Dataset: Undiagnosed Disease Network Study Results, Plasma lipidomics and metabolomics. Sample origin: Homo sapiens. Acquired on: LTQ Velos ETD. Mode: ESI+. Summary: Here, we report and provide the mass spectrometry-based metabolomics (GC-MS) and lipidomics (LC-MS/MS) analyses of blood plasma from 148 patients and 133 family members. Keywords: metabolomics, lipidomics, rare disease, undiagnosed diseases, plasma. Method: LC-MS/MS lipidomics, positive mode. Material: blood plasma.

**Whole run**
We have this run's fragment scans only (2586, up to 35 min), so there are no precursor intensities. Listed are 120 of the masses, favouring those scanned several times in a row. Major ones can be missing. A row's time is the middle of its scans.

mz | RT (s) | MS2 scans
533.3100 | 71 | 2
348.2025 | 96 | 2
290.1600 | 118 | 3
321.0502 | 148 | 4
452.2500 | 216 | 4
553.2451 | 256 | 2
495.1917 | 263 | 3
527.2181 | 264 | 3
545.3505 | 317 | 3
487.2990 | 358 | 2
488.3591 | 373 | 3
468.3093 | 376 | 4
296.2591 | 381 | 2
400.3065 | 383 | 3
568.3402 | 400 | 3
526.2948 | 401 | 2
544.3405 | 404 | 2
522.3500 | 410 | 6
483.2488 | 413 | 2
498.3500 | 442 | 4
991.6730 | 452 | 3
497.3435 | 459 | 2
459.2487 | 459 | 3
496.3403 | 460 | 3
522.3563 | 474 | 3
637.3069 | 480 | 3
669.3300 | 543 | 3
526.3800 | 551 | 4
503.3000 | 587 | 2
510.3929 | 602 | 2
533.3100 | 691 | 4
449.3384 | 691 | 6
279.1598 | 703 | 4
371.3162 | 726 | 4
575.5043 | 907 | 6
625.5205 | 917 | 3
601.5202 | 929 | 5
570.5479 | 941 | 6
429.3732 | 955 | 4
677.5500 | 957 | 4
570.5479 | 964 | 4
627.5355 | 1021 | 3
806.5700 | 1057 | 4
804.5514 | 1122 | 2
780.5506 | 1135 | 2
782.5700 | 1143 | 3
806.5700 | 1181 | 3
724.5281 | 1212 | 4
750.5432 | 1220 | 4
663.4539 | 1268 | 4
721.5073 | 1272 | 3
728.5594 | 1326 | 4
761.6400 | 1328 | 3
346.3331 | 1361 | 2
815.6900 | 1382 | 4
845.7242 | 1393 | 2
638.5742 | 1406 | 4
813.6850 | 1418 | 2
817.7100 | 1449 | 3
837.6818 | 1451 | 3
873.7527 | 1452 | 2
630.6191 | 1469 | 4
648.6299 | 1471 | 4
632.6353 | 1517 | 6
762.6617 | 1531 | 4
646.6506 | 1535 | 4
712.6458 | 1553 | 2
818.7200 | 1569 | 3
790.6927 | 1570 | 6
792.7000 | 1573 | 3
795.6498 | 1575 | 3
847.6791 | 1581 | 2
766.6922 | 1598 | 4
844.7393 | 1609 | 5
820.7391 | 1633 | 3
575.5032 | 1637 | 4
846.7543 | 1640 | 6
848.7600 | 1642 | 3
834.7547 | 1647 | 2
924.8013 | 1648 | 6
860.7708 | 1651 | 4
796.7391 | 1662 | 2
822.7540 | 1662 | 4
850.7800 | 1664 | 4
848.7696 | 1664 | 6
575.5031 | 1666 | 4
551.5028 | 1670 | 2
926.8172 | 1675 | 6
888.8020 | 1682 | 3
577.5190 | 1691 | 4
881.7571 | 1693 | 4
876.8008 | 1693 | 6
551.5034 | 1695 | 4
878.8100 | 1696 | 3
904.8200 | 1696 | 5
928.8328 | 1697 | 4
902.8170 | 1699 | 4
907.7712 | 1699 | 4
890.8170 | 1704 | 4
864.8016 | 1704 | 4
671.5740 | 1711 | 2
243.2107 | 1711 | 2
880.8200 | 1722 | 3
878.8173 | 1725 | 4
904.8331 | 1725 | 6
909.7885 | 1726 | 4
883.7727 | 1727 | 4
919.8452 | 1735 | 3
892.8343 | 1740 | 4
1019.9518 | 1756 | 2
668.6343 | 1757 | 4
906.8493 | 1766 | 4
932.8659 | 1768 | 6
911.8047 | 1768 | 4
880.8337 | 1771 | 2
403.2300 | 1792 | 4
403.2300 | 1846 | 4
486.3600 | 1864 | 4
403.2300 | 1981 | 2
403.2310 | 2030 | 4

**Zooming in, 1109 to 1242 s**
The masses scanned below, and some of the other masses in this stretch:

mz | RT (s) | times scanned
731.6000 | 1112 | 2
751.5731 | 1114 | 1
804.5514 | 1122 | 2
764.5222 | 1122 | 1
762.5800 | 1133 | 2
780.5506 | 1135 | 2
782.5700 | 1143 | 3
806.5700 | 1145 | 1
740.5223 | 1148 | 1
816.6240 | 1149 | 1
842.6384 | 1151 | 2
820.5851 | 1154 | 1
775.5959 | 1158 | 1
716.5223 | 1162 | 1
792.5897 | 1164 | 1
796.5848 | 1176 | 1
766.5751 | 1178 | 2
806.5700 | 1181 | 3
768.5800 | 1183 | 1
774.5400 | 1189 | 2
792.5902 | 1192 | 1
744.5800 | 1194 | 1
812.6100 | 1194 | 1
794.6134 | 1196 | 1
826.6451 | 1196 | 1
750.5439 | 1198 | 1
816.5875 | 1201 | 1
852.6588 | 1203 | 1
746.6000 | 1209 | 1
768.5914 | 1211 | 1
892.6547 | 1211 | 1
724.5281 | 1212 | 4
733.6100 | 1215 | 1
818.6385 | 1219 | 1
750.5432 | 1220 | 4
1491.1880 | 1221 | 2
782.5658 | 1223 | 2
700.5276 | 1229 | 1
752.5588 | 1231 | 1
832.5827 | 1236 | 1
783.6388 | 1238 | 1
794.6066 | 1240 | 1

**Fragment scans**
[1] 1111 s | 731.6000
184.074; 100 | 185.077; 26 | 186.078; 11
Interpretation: Ion formula probably C41H82N2O6P+. What was isolated is the M+2 isotope of that ion. Estimated probability 0.50.

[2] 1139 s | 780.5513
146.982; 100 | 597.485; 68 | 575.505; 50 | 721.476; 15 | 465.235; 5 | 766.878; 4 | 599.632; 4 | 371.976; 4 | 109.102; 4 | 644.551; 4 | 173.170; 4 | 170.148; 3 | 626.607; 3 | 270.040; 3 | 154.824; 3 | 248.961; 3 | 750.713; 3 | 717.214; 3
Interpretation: Likely formula C42H80NO8P ([M+Na]+, ion C42H80NNaO8P+). Estimated probability 0.82. Class: Glycerophospholipids.
Assigned peaks: 721.476 = C39H71NaO8P+ loss of C3H9N; 575.505 = C37H67O4+; 146.982 = C2H5NaO4P+

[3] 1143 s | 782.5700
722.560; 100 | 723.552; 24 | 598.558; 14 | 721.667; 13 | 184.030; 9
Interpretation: Ion formula probably C44H81NO8P+. A better scan would help confirm this.

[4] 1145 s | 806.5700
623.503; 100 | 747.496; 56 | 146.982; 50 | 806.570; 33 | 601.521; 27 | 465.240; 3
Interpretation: Ion formula probably C44H82NNaO8P+. Estimated probability 0.74. Class: Glycerophospholipids.
Assigned peaks: 806.570 = C44H82NNaO8P+ (precursor); 747.496 = C41H73NaO8P+ loss of C3H9N; 146.982 = C2H5NaO4P+

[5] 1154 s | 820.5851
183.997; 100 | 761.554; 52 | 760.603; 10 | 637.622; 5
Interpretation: Ion formula probably C47H83NO8P+. A better scan would help confirm this. Some main peaks are unassigned, so the spectrum may be mixed.

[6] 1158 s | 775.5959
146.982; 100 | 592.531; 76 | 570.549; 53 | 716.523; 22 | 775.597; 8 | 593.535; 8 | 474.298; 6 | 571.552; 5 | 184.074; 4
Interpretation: Ion formula probably C42H84N2O8P+. A better scan would help confirm this. Estimated probability 0.79.
Assigned peaks: 775.597 = C42H84N2O8P+ (precursor); 716.523 = C39H75NO8P+ loss of C3H9N; 592.531 = C37H70NO4+; 474.298 = C24H45NO6P+; 184.074 = C5H15NO4P+

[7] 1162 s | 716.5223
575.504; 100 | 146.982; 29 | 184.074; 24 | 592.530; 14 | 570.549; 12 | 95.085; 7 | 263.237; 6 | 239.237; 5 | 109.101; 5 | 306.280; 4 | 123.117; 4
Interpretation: Ion formula probably C39H75NO8P+. A better scan would help confirm this. Estimated probability 0.83.
Assigned peaks: 592.530 = C37H70NO4+; 575.504 = C37H67O4+; 570.549 = C35H72NO4+; 306.280 = C20H36NO+; 263.237 = C18H31O+; 239.237 = C16H31O+; 184.074 = C5H15NO4P+; 123.117 = C9H15+; 109.101 = C8H13+; 95.085 = C7H11+

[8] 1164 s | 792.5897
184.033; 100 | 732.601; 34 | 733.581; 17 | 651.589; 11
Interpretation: Ion formula probably C46H83NO7P+. Some main peaks are unassigned, so the spectrum may be mixed.

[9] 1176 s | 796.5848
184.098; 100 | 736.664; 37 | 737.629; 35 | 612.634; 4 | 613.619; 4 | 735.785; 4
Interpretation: Ion formula probably C45H83NO8P+.

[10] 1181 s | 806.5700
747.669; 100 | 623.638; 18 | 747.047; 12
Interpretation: Ion formula probably C44H82NNaO8P+. A better scan would help confirm this. Some main peaks are unassigned, so the spectrum may be mixed.

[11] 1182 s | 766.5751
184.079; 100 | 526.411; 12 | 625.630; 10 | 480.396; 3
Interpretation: Composition C44H81NO7P+; not identified further. Some main peaks are unassigned, so the spectrum may be mixed.

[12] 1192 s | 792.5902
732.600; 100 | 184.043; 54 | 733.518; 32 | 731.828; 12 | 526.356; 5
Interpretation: Ion formula probably C46H83NO7P+. A better scan would help confirm this.

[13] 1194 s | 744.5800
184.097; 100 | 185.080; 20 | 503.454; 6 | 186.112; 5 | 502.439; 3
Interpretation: Ion formula probably C42H81NO7P+. What was isolated is the M+2 isotope of that ion. Estimated probability 0.56.

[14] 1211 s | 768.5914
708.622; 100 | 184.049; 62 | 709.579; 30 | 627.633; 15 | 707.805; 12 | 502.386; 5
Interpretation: Ion formula probably C44H83NO7P+. A better scan would help confirm this. Some main peaks are unassigned, so the spectrum may be mixed.

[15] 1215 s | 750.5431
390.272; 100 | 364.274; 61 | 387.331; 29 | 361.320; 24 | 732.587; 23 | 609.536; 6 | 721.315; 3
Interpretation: Composition C43H77NO7P+; not identified further. A better scan would help confirm this.

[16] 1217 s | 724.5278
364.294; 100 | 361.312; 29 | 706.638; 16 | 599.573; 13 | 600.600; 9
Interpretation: Ion formula probably C41H75NO7P+. A better scan would help confirm this.

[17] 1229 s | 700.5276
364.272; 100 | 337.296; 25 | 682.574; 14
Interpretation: Composition C39H75NO7P+; not identified further. A better scan would help confirm this.

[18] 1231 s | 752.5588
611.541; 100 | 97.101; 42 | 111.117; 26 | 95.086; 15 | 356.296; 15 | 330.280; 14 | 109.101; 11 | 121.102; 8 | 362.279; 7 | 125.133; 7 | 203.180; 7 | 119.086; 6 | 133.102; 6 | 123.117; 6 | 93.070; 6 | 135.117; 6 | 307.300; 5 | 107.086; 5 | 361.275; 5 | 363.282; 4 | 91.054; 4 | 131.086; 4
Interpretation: Lipid PE O-38:5 (C43H78NO7P, [M+H]+); chains and positions are not fixed. Estimated probability 0.93.
Assigned peaks: 611.541 = C41H71O3+; 361.275 = C23H37O3+; 356.296 = C24H38NO+; 330.280 = C22H36NO+; 307.300 = C21H39O+; 203.180 = C15H23+; 135.117 = C10H15+; 133.102 = C10H13+; 125.133 = C9H17+; 123.117 = C9H15+; 121.102 = C9H13+; 119.086 = C9H11+; 111.117 = C8H15+; 109.101 = C8H13+; 107.086 = C8H11+; 97.101 = C7H13+; 95.086 = C7H11+; 93.070 = C7H9+; 91.054 = C7H7+

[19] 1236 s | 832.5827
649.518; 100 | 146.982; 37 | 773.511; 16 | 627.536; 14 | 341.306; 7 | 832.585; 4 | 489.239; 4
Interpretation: Tentatively the lipid PC 38:4 (C46H84NO8P, [M+Na]+). Estimated probability 0.50.
Assigned peaks: 832.585 = C46H84NNaO8P+ (precursor); 773.511 = C43H75NaO8P+ loss of C3H9N; 489.239 = C25H39NaO6P+; 341.306 = C21H41O3+; 146.982 = C2H5NaO4P+

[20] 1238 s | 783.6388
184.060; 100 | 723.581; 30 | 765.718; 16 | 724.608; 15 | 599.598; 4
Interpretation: Ion formula probably C45H88N2O6P+. A better scan would help confirm this.

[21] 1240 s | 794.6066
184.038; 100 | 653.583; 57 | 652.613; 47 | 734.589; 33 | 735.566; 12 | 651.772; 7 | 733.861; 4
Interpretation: Ion formula probably C46H85NO7P+. Estimated probability 0.54. Class: Glycerophospholipids.
Assigned peaks: 735.566 = C44H80O6P+ loss of C2H5NO; 734.589 = C44H81NO5P+ loss of C2H4O2; 184.038 = C4H11NO5P+

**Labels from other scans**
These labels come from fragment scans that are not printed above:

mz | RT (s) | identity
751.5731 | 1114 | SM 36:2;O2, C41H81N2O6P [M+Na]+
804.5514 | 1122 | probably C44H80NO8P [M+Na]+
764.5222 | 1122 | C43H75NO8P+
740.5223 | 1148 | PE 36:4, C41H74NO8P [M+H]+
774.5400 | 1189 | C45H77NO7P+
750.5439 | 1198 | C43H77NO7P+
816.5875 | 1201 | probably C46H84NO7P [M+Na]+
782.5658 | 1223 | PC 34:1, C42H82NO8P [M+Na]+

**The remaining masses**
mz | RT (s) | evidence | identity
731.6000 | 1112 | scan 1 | perhaps an isotope peak of C41H82N2O6P+
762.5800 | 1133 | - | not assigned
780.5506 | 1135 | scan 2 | probably C42H80NO8P [M+Na]+
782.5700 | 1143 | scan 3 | tentatively C44H81NO8P+
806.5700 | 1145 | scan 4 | tentatively C44H82NNaO8P+
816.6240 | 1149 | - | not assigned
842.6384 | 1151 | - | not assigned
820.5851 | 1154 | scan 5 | tentatively C47H83NO8P+ (the spectrum may be mixed)
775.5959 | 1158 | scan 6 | tentatively C42H84N2O8P+
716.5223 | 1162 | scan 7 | tentatively C39H75NO8P+
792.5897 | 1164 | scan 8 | tentatively C46H83NO7P+ (the spectrum may be mixed)
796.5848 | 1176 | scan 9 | tentatively C45H83NO8P+
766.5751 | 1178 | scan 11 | probably C44H81NO7P+ (the spectrum may be mixed)
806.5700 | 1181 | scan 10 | tentatively C44H82NNaO8P+ (the spectrum may be mixed)
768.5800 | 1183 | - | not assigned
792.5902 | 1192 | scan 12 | tentatively C46H83NO7P+
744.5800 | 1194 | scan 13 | perhaps an isotope peak of C42H81NO7P+
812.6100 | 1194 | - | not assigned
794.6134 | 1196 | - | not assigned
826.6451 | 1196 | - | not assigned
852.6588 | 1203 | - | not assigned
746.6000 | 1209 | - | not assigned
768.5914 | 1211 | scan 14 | tentatively C44H83NO7P+ (the spectrum may be mixed)
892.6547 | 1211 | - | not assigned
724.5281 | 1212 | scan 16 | tentatively C41H75NO7P+
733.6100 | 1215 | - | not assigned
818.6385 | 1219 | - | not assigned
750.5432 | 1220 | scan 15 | probably C43H77NO7P+
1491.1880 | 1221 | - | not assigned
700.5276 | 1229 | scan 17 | probably C39H75NO7P+
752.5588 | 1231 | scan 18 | PE O-38:5, C43H78NO7P [M+H]+
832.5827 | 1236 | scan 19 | tentatively PC 38:4, C46H84NO8P [M+Na]+
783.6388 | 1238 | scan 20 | tentatively C45H88N2O6P+
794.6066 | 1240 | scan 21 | tentatively C46H85NO7P+